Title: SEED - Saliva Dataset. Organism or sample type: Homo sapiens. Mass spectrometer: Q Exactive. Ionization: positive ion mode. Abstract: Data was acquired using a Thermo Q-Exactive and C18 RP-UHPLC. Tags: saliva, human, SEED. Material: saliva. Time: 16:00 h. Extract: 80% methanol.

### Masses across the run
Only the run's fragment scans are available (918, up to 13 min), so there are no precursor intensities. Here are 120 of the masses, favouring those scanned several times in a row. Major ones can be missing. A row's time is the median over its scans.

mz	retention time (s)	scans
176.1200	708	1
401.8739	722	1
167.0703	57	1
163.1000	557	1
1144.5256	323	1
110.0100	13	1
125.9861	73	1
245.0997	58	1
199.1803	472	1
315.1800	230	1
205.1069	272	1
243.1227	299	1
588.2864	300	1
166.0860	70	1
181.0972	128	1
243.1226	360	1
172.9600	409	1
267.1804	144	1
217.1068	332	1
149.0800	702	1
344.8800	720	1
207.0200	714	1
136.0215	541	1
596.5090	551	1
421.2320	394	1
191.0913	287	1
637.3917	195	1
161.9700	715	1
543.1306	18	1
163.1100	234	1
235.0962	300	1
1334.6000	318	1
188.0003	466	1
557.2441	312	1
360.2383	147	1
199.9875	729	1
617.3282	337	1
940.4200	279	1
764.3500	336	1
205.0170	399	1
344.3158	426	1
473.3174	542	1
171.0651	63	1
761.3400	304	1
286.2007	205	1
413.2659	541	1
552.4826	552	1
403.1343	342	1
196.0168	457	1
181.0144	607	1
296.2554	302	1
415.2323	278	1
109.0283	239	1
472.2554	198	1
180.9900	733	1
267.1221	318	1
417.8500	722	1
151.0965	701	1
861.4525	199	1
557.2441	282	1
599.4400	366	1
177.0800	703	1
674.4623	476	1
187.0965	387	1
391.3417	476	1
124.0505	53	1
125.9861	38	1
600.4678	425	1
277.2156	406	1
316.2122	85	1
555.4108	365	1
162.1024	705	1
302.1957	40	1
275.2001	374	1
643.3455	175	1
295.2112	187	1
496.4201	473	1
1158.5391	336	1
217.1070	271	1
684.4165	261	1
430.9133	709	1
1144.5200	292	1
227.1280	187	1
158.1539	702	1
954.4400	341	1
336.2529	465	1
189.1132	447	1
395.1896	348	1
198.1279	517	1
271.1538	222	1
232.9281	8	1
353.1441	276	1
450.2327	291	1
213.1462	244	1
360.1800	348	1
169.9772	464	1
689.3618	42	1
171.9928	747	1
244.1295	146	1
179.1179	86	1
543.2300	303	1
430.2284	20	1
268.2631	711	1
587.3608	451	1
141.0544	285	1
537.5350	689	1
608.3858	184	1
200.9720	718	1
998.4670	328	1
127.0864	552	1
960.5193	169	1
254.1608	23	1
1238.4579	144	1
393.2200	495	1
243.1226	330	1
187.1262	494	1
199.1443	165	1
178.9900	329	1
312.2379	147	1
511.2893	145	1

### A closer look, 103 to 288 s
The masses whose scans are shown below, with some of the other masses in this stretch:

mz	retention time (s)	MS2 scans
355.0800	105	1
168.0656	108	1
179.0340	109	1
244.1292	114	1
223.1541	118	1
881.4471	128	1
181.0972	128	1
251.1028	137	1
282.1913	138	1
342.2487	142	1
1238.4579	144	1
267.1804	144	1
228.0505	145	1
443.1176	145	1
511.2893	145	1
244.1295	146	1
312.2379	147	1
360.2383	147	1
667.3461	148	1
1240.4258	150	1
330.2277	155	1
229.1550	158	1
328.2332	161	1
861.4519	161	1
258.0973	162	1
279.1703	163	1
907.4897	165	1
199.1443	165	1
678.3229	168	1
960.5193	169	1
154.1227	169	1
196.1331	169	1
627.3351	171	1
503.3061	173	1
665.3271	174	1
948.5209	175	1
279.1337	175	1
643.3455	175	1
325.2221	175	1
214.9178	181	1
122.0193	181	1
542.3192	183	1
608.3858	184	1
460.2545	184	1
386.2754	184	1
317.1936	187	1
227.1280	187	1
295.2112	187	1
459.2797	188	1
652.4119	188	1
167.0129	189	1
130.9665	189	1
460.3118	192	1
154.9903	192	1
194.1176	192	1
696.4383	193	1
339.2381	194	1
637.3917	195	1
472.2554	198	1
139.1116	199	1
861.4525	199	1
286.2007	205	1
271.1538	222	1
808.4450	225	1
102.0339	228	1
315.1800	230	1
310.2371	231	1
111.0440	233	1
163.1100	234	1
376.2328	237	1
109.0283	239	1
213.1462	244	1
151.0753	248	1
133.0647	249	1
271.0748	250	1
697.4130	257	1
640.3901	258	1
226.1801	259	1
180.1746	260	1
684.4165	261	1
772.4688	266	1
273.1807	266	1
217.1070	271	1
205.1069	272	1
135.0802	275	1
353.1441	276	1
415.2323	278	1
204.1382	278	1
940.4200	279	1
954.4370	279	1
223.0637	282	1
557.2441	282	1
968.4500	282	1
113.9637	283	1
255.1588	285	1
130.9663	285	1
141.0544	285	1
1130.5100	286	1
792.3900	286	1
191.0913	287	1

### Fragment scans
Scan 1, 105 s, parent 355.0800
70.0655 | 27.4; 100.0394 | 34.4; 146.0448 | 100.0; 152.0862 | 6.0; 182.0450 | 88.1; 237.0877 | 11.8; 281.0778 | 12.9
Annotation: Small ions: 100.0394 C4H6NO2+, 70.0655 C4H8N+. Possible markers: 70.0655 (proline immonium). Formula candidates: C13H16N4O6P+ 0.24.

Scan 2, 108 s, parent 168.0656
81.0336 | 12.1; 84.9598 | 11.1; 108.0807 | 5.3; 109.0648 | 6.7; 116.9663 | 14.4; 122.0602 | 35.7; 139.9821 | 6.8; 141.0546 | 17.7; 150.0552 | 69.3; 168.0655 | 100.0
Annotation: The ion is C8H10NO3+. Estimated probability 1.00.
Peak formulas, by exact mass: 81.0336 = C5H5O+; 109.0648 = C7H9O+; 122.0602 = C7H8NO+; 141.0546 = C7H9O3+; 150.0552 = C8H8NO2+; 168.0655 = C8H10NO3+ (precursor)

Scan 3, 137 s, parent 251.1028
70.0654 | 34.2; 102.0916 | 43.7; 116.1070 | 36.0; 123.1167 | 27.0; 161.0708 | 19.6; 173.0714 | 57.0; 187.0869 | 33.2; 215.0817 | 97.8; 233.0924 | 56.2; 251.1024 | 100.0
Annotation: Ion C12H15N2O4+, likely [M+H]+ of C12H14N2O4; structure open. Estimated probability 0.71.
Ranked candidates for C12H14N2O4 [M+H]+: OCC(O)C(O)C(O)c1cnc2ccccc2n1 0.18; 2-(furan-2-yl)-6-(2S,3S,4-trihydroxybutyl)pyrazine, OCC(O)C(O)Cc1cncc(-c2ccco2)n1 0.12; 2-(furan-2-yl)-5-(2S,3S,4-trihydroxybutyl)pyrazine, OCC(O)C(O)Cc1cnc(-c2ccco2)cn1 0.08; none of these 0.62
Peak formulas, by exact mass: 70.0654 = C4H8N+; 123.1167 = C9H15+; 161.0708 = C9H9N2O+; 173.0714 = C10H9N2O+; 187.0869 = C11H11N2O+; 215.0817 = C12H11N2O2+; 233.0924 = C12H13N2O3+; 251.1024 = C12H15N2O4+ (precursor)

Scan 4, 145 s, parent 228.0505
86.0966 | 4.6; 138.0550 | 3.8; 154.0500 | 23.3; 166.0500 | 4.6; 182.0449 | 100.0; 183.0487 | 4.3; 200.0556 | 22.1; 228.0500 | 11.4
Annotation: Ion C9H10NO6+, likely [M+H]+ of C9H9NO6; structure open. Estimated probability 0.80.
Ranked candidates for C9H9NO6 [M+H]+: 5-(2'-Carboxyethyl)-4,6-Dihydroxypicolinate, O=C(O)CCC1C(=O)N=C(C(=O)O)C=C1O 0.08; O=C(O)c1cc(CC(O)C(=O)O)cc(O)n1 (in silico) 0.07; none of these 0.85
Peak formulas, by exact mass: 154.0500 = C7H8NO3+; 166.0500 = C8H8NO3+; 182.0449 = C8H8NO4+; 200.0556 = C8H10NO5+; 228.0500 = C9H10NO6+ (precursor)

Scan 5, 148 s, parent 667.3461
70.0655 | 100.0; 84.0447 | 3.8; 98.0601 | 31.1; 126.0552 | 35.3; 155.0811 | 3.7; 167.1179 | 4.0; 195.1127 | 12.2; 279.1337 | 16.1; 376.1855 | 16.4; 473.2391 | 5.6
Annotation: Ion C34H47N6O8+, likely [M+H]+ of C34H46N6O8; structure open. Estimated probability 0.99.
Ranked candidates for C34H46N6O8 [M+H]+: O=C(O)C(Cc1ccc(O)cc1)NC(=O)C1CCCN1C(=O)C1CCCN1C(=O)C1CCCN1C(=O)C1CCCN1C(=O)C1CCCN1 (in silico) 0.21; none of these 0.79
Peak formulas, by exact mass: 70.0655 = C4H8N+; 98.0601 = C5H8NO+; 126.0552 = C6H8NO2+; 167.1179 = C9H15N2O+; 195.1127 = C10H15N2O2+; 279.1337 = C14H19N2O4+; 473.2391 = C24H33N4O6+

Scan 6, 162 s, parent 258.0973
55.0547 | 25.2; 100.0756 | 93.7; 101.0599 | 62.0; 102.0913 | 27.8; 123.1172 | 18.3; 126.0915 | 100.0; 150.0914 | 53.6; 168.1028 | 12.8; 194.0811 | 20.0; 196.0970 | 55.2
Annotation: The ion is C11H16NO6+. Estimated probability 0.98.
Peak formulas, by exact mass: 55.0547 = C4H7+; 100.0756 = C5H10NO+; 101.0599 = C5H9O2+; 102.0913 = C5H12NO+; 123.1172 = C9H15+; 126.0915 = C7H12NO+; 150.0914 = C9H12NO+; 168.1028 = C9H14NO2+; 194.0811 = C10H12NO3+; 196.0970 = C10H14NO3+

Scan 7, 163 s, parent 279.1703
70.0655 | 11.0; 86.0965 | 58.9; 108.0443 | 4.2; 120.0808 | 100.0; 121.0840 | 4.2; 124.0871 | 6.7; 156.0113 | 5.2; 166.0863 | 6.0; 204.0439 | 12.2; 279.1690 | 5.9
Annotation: Level 3: C15H22N2O3 | [M+H]+ | H-Phe-Leu-OH or isomer | CC(C)CC(NC(=O)C(N)Cc1ccccc1)C(=O)O The spectrum does not separate it from Phenylalanylisoleucine (CCC(C)C(NC(=O)C(N)Cc1ccccc1)C(=O)O). Compound class: Carboxylic acids and derivatives.
Peak formulas, by exact mass: 70.0655 = C4H8N+; 86.0965 = C5H12N+; 120.0808 = C8H10N+; 279.1690 = C15H23N2O3+ (precursor)

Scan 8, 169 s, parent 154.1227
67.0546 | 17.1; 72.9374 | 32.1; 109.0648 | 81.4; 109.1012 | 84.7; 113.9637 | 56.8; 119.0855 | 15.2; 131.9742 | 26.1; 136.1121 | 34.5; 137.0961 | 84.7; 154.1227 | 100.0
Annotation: The ion is C9H16NO+. Estimated probability 0.99.
Peak formulas, by exact mass: 67.0546 = C5H7+; 109.0648 = C7H9O+; 109.1012 = C8H13+; 119.0855 = C9H11+; 136.1121 = C9H14N+; 137.0961 = C9H13O+; 154.1227 = C9H16NO+ (precursor)

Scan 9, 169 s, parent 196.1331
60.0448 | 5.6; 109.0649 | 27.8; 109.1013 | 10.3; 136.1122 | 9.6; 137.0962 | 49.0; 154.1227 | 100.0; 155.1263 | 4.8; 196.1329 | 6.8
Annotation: The ion is C11H18NO2+. Estimated probability 1.00.
Peak formulas, by exact mass: 60.0448 = C2H6NO+; 109.0649 = C7H9O+; 109.1013 = C8H13+; 136.1122 = C9H14N+; 137.0962 = C9H13O+; 154.1227 = C9H16NO+; 196.1329 = C11H18NO2+ (precursor)

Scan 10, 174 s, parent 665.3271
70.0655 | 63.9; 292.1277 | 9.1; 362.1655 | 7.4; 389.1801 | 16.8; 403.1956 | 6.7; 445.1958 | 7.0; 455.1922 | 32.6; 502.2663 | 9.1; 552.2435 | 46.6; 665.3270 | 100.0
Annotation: Ion C32H46N6NaO8+, likely [M+Na]+ of C32H46N6O8; structure open. Estimated probability 0.88. Likely class: Polypeptides. This scan alone may not settle the call.
Ranked candidates for C32H46N6O8 [M+Na]+: CCC(C)C(NC(=O)C1CCCN1C(=O)CNC(=O)C1CCCN1C(=O)C1CCCN1C(=O)C(N)Cc1ccc(O)cc1)C(=O)O (in silico) 0.07; CC(C)CC(NC(=O)C1CCCN1C(=O)CNC(=O)C1CCCN1C(=O)C1CCCN1C(=O)C(N)Cc1ccc(O)cc1)C(=O)O (in silico) 0.04; none of these 0.89
Peak formulas, by exact mass: 70.0655 = C4H8N+; 665.3270 = C32H46N6NaO8+ (precursor)

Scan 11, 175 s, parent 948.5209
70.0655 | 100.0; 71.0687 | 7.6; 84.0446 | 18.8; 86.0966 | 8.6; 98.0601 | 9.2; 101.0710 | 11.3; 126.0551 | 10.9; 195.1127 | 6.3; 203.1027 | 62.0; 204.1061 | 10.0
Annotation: Small ions: 126.0551 C6H8NO2+, 101.0710 C4H9N2O+, 98.0601 C5H8NO+, 86.0966 C5H12N+, 84.0446 C4H6NO+, 70.0655 C4H8N+. Possible markers: 84.0446 (glutamate or glutamine fragment), 70.0655 (proline immonium).

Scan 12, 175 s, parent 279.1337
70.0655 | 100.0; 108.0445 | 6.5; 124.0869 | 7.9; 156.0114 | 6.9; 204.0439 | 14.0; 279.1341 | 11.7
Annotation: Likely prolyltyrosine, O=C(O)C(Cc1ccc(O)cc1)NC(=O)C1CCCN1 or a close isomer (C14H18N2O4, [M+H]+). Estimated probability 0.72. Likely class: Carboxylic acids and derivatives.
Peak formulas, by exact mass: 70.0655 = C4H8N+; 108.0445 = C6H6NO+; 279.1341 = C14H19N2O4+ (precursor)

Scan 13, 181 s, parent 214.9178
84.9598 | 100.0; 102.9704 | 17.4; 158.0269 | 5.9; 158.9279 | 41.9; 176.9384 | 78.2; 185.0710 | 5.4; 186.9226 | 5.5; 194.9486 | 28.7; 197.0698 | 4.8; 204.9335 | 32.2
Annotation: Reads as inorganic or metal-containing ion. Estimated probability 0.80.

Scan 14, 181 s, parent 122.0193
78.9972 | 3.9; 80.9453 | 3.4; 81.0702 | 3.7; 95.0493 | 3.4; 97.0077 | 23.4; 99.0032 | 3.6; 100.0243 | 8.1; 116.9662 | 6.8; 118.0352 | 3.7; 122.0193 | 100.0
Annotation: Not annotated.

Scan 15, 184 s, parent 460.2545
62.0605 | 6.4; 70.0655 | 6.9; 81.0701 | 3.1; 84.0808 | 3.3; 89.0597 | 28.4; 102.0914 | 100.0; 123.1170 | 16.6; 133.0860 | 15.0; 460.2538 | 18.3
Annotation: Formula candidates: C22H38NO9+ 0.79. If C22H38NO9+: fragment formulas: 133.0860 C6H13O3+, 123.1170 C9H15+, 89.0597 C4H9O2+.

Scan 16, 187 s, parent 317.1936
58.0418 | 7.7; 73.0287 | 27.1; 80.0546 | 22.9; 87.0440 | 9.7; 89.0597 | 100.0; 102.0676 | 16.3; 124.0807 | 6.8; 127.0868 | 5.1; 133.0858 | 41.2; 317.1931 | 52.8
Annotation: Ion C14H30NaO6+, likely [M+Na]+ of C14H30O6; structure open. This ion alone may not settle the call. Estimated probability 0.72.
Peak formulas, by exact mass: 73.0287 = C3H5O2+; 87.0440 = C4H7O2+; 89.0597 = C4H9O2+; 133.0858 = C6H13O3+; 317.1931 = C14H30NaO6+ (precursor)

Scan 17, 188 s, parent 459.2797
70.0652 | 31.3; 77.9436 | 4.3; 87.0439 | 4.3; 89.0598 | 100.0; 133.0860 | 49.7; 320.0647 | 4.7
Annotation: Small ions: 133.0860 C6H13O3+, 89.0598 C4H9O2+, 70.0652 C4H8N+. Possible markers: 133.0860 (polyethylene glycol unit), 89.0598 (polyethylene glycol unit), 70.0652 (proline immonium).

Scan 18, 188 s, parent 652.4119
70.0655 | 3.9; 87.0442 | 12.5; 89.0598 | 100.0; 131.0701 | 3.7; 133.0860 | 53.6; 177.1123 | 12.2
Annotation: [M+NH4]+ of C28H58O15, probably HO-PEG14-OH, OCCOCCOCCOCCOCCOCCOCCOCCOCCOCCOCCOCCOCCOCCO. Estimated probability 0.86. Likely class: Organooxygen compounds.
Ranked candidates for C28H58O15 [M+NH4]+: HO-PEG14-OH, OCCOCCOCCOCCOCCOCCOCCOCCOCCOCCOCCOCCOCCOCCO 0.86; none of these 0.14
Peak formulas, by exact mass: 87.0442 = C4H7O2+; 89.0598 = C4H9O2+ (*CCOCCO); 133.0860 = C6H13O3+ (*CCOCCOCCO); 177.1123 = C8H17O4+ (*CCOCCOCCOCCO)

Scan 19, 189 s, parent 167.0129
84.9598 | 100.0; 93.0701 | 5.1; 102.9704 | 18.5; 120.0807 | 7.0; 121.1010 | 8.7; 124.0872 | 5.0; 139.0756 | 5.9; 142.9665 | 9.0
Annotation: Probably not a sample metabolite as such: calcium adduct ion, CaC5H7N2O2+. Estimated probability 0.86.

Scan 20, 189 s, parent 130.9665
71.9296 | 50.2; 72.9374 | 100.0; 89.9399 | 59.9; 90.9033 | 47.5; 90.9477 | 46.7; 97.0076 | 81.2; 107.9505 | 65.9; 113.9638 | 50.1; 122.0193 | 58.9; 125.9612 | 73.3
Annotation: Probably not a sample metabolite as such: iron adduct ion, FeC2H5NO2+. Estimated probability 0.97.

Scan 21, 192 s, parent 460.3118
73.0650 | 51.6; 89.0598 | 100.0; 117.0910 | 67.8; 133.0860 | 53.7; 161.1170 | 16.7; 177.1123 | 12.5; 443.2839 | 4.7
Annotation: [M+NH4]+ of C20H42O10, probably PEG-10EO, CCOCCOCCOCCOCCOCCOCCOCCOCCOCCO. Estimated probability 0.74. Likely class: Organooxygen compounds.
Ranked candidates for C20H42O10 [M+NH4]+: PEG-10EO, CCOCCOCCOCCOCCOCCOCCOCCOCCOCCO 0.74; none of these 0.26
Peak formulas, by exact mass: 73.0650 = C4H9O+ (*CCOCC); 89.0598 = C4H9O2+; 117.0910 = C6H13O2+ (*CCOCCOCC); 133.0860 = C6H13O3+; 161.1170 = C8H17O3+ (*CCOCCOCCOCC); 177.1123 = C8H17O4+; 443.2839 = C20H43O10+

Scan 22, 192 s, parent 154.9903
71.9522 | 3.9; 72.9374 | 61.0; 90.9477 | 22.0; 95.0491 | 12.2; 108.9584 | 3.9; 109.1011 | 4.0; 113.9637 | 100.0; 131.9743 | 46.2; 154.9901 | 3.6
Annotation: Reads as inorganic or metal-containing ion. Estimated probability 0.80.

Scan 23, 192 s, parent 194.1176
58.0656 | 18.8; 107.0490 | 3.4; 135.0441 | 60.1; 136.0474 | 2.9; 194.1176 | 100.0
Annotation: Tentatively (4-carboxyphenyl)methyl-trimethylazanium, C[N+](C)(C)Cc1ccc(C(=O)O)cc1 (C11H16NO2, [M]+). Estimated probability 0.58.
Ranked candidates for C11H16NO2 [M]+: (4-carboxyphenyl)methyl-trimethylazanium, C[N+](C)(C)Cc1ccc(C(=O)O)cc1 0.58; (3-carboxyphenyl)methyl-trimethylazanium, C[N+](C)(C)Cc1cccc(C(=O)O)c1 0.06; none of these 0.36
Peak formulas, by exact mass: 58.0656 = C3H8N+; 107.0490 = C7H7O+; 135.0441 = C8H7O2+; 194.1176 = C11H16NO2+ (precursor)

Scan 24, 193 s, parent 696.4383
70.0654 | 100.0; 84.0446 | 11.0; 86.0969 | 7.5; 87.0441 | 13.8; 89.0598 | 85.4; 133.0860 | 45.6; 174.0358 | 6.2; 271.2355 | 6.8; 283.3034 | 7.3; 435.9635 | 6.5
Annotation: Ion formula probably C30H66NO16+. Estimated probability 0.67.
Peak formulas, by exact mass: 87.0441 = C4H7O2+; 89.0598 = C4H9O2+; 133.0860 = C6H13O3+

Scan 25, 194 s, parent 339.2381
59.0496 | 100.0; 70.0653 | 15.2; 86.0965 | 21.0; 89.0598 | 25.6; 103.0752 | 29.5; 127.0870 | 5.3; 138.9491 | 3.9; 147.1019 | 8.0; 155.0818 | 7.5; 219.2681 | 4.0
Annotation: Small ions: 155.0818 C7H11N2O2+, 147.1019 C7H15O3+, 127.0870 C6H11N2O+, 89.0598 C4H9O2+, 86.0965 C5H12N+, 70.0653 C4H8N+, 59.0496 C3H7O+. Possible markers: 89.0598 (polyethylene glycol unit), 86.0965 (leucine or isoleucine immonium), 70.0653 (proline immonium). Formula candidates: C17H31N4O3+ 0.49.

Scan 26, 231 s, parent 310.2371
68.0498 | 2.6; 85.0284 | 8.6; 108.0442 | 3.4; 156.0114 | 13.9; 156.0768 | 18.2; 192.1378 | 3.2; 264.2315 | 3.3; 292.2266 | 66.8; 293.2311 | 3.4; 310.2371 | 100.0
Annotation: The ion is C18H32NO3+. This ion alone may not settle the call. Estimated probability 0.90.
Peak formulas, by exact mass: 85.0284 = C4H5O2+; 108.0442 = C6H6NO+; 192.1378 = C12H18NO+; 264.2315 = C17H30NO+; 292.2266 = C18H30NO2+; 310.2371 = C18H32NO3+ (precursor)

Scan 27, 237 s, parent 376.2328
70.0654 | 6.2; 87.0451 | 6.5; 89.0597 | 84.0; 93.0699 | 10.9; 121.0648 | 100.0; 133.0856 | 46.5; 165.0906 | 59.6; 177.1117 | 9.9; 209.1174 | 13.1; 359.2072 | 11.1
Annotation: The ion is C18H34NO7+. Estimated probability 1.00. Likely class: Phenol ethers.
Peak formulas, by exact mass: 87.0451 = C4H7O2+; 89.0597 = C4H9O2+; 93.0699 = C7H9+; 121.0648 = C8H9O+; 133.0856 = C6H13O3+; 165.0906 = C10H13O2+; 177.1117 = C8H17O4+; 359.2072 = C18H31O7+

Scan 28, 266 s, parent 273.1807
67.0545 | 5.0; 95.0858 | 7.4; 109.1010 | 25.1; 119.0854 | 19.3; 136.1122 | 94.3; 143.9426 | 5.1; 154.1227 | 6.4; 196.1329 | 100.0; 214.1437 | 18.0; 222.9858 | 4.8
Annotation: Ion C13H25N2O4+, likely [M+NH4]+ of C13H21NO4; structure open. Estimated probability 0.96.
Peak formulas, by exact mass: 67.0545 = C5H7+; 95.0858 = C7H11+; 109.1010 = C8H13+; 119.0854 = C9H11+; 136.1122 = C9H14N+; 154.1227 = C9H16NO+; 196.1329 = C11H18NO2+; 214.1437 = C11H20NO3+

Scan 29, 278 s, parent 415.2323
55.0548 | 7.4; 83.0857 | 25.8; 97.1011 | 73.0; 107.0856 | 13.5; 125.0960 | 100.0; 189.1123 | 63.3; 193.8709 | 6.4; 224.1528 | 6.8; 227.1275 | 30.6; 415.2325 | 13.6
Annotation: The ion is C21H35O8+. This scan alone may not settle the call. Estimated probability 0.91.
Peak formulas, by exact mass: 55.0548 = C4H7+; 83.0857 = C6H11+; 97.1011 = C7H13+; 107.0856 = C8H11+; 125.0960 = C8H13O+; 189.1123 = C9H17O4+; 227.1275 = C12H19O4+; 415.2325 = C21H35O8+ (precursor)

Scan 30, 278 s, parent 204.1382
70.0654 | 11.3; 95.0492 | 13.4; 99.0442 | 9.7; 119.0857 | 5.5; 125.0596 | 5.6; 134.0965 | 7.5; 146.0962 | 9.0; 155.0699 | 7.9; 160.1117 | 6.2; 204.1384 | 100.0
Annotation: Ion formula probably C13H18NO+. Estimated probability 0.77.
Peak formulas, by exact mass: 70.0654 = C4H8N+; 95.0492 = C6H7O+; 119.0857 = C9H11+; 134.0965 = C9H12N+; 146.0962 = C10H12N+; 160.1117 = C11H14N+; 204.1384 = C13H18NO+ (precursor)

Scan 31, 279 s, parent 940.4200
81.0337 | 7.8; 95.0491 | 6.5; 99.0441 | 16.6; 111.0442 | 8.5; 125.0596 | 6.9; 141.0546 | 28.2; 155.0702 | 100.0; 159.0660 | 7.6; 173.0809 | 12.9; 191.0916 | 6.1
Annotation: Small ions: 141.0546 C7H9O3+, 111.0442 C6H7O2+, 99.0441 C5H7O2+, 81.0337 C5H5O+.

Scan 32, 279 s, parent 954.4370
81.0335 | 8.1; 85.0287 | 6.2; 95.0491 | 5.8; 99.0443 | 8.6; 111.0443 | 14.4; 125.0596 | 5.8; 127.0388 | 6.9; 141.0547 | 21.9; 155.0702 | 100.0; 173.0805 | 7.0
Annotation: Small ions: 141.0547 C7H9O3+, 111.0443 C6H7O2+, 99.0443 C5H7O2+, 85.0287 C4H5O2+, 81.0335 C5H5O+.

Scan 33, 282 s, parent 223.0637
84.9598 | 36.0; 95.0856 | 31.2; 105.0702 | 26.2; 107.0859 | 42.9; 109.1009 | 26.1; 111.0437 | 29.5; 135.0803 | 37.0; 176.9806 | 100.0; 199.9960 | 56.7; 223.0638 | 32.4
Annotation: Reads as inorganic or metal-containing ion. This scan alone may not settle the call. Estimated probability 0.78.

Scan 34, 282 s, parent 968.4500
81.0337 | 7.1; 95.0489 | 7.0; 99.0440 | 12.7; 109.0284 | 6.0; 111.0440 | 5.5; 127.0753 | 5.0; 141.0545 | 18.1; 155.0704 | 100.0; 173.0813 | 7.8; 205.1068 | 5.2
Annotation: Small ions: 155.0704 C8H11O3+, 111.0440 C6H7O2+, 109.0284 C6H5O2+, 81.0337 C5H5O+.

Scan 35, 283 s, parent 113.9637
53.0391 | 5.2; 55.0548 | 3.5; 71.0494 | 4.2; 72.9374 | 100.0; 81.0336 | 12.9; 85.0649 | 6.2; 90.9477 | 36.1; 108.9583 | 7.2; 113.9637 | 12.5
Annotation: Probably not a sample metabolite as such: iron adduct ion, FeC2H4NO+. Estimated probability 0.97.

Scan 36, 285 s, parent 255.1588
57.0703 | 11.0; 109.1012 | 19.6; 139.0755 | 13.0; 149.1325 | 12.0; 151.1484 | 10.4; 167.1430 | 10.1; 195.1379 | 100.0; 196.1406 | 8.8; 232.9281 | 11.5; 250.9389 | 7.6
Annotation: Ion C14H23O4+, likely [M+H]+ of C14H22O4; structure open. Estimated probability 0.90.
Peak formulas, by exact mass: 57.0703 = C4H9+; 109.1012 = C8H13+; 139.0755 = C8H11O2+; 149.1325 = C11H17+; 151.1484 = C11H19+; 167.1430 = C11H19O+; 195.1379 = C12H19O2+

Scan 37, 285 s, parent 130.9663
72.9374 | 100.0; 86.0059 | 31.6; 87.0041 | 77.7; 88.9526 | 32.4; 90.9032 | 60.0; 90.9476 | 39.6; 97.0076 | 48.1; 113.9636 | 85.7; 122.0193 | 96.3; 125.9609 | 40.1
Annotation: Probably not a sample metabolite as such: iron adduct ion, FeC2H5NO2+. Estimated probability 0.97.

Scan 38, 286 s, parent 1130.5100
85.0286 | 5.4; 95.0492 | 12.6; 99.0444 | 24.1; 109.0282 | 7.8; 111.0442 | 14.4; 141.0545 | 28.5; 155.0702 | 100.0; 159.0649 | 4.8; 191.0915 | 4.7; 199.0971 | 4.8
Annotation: Ion formula probably C46H84NO30+. This ion alone may not settle the call. Estimated probability 0.90.
Peak formulas, by exact mass: 85.0286 = C4H5O2+; 95.0492 = C6H7O+; 99.0444 = C5H7O2+; 109.0282 = C6H5O2+; 111.0442 = C6H7O2+; 141.0545 = C7H9O3+; 155.0702 = C8H11O3+; 159.0649 = C7H11O4+; 191.0915 = C8H15O5+; 199.0971 = C10H15O4+

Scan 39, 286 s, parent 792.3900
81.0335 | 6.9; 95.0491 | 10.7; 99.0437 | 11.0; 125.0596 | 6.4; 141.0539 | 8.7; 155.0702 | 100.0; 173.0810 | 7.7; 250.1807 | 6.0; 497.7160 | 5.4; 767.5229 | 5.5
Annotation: Small ions: 95.0491 C6H7O+, 81.0335 C5H5O+.

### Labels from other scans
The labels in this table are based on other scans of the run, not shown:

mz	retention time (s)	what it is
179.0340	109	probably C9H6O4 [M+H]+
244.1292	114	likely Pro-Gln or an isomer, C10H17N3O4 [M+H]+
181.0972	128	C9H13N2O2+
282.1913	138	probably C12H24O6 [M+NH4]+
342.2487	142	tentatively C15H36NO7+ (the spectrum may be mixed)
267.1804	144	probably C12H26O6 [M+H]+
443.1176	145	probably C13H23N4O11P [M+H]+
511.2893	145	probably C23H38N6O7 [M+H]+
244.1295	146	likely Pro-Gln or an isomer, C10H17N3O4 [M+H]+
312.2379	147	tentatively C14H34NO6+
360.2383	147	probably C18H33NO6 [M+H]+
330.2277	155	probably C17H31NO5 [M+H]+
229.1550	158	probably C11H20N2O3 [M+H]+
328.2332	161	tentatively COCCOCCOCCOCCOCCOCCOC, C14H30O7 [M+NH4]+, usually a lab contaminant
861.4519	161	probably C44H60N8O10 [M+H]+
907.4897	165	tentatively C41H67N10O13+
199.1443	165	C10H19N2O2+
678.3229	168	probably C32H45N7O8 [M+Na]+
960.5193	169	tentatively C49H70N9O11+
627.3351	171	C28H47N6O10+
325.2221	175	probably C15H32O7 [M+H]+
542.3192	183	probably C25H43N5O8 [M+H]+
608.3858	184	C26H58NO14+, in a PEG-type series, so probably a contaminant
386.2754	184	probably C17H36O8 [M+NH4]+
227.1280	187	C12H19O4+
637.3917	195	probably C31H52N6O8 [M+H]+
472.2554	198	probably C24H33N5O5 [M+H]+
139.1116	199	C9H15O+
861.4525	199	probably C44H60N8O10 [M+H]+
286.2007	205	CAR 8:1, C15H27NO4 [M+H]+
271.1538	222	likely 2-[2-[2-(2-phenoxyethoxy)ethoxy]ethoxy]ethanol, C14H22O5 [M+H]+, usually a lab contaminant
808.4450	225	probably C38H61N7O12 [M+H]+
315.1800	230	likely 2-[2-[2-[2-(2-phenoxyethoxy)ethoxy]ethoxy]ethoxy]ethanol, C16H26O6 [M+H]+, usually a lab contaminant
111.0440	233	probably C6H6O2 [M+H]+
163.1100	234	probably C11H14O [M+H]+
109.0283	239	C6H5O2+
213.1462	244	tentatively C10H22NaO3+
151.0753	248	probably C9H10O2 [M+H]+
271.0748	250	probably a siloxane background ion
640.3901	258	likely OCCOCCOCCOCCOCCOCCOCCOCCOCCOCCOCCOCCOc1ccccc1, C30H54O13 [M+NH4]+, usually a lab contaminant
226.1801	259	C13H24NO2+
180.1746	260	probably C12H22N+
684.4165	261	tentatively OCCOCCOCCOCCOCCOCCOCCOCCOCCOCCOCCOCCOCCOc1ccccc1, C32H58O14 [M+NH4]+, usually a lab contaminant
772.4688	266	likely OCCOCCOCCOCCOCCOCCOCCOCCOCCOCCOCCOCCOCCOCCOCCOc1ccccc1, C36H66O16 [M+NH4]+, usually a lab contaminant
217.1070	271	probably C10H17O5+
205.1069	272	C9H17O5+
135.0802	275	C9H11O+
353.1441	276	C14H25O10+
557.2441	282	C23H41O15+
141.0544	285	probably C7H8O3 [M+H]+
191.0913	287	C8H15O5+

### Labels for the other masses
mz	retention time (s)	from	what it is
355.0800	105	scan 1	unknown
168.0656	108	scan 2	C8H10NO3+
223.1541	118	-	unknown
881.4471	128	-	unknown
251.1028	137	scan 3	probably C12H14N2O4 [M+H]+
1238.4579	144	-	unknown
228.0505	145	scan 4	probably C9H9NO6 [M+H]+
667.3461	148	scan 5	probably C34H46N6O8 [M+H]+
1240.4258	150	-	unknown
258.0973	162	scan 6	C11H16NO6+
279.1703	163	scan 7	tentatively H-Phe-Leu-OH or an isomer, C15H22N2O3 [M+H]+
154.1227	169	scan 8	C9H16NO+
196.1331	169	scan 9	C11H18NO2+
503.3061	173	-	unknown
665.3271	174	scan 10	probably C32H46N6O8 [M+Na]+
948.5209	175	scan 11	unknown
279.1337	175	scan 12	likely prolyltyrosine or an isomer, C14H18N2O4 [M+H]+
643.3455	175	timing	probably [M+H]+ of the molecule that gives 665.3271 (C32H46N6O8)
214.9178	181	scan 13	probably an inorganic or metal-containing ion
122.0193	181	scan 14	unknown
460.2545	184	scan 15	unknown
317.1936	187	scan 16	probably C14H30O6 [M+Na]+
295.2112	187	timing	probably [M+H]+ of the molecule that gives 317.1936 (C14H30O6)
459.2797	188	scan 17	unknown
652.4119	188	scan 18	likely HO-PEG14-OH, C28H58O15 [M+NH4]+, usually a lab contaminant
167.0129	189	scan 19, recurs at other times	probably a calcium adduct ion (perhaps background, or a peak's tail)
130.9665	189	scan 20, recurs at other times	probably an iron adduct ion (perhaps background, or a peak's tail)
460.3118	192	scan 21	likely PEG-10EO, C20H42O10 [M+NH4]+, usually a lab contaminant
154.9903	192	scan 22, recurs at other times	probably an inorganic or metal-containing ion (perhaps background, or a peak's tail)
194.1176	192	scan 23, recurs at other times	tentatively (4-carboxyphenyl)methyl-trimethylazanium, C11H16NO2 [M]+, usually a lab contaminant (perhaps background, or a peak's tail)
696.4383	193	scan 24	tentatively C30H66NO16+, in a PEG-type series, so probably a contaminant
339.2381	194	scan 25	unknown
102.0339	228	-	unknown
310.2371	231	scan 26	probably C18H32NO3+
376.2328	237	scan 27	C18H34NO7+
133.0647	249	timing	probably [M+H-H2O]+ of the molecule that gives 151.0753 (C9H10O2)
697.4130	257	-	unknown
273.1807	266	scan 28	probably C13H21NO4 [M+NH4]+
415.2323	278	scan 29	probably C21H35O8+
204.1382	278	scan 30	tentatively C13H18NO+
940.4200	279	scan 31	unknown
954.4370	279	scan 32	unknown
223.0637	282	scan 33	probably an inorganic or metal-containing ion
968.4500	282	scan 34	unknown
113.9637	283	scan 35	probably an iron adduct ion
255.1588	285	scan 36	probably C14H22O4 [M+H]+
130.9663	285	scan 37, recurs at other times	probably an iron adduct ion (perhaps background, or a peak's tail)
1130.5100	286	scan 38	tentatively C46H84NO30+
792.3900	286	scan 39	unknown

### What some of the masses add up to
- At 174 s, 2 masses probably come from one molecule, C32H46N6O8: 665.3271 [M+Na]+ and 643.3455 [M+H]+.
- At 187 s, 2 masses probably come from one molecule, C14H30O6: 317.1936 [M+Na]+ and 295.2112 [M+H]+.
- At 248 s, 2 masses probably come from one molecule, C9H10O2: 151.0753 [M+H]+ and 133.0647 [M+H-H2O]+.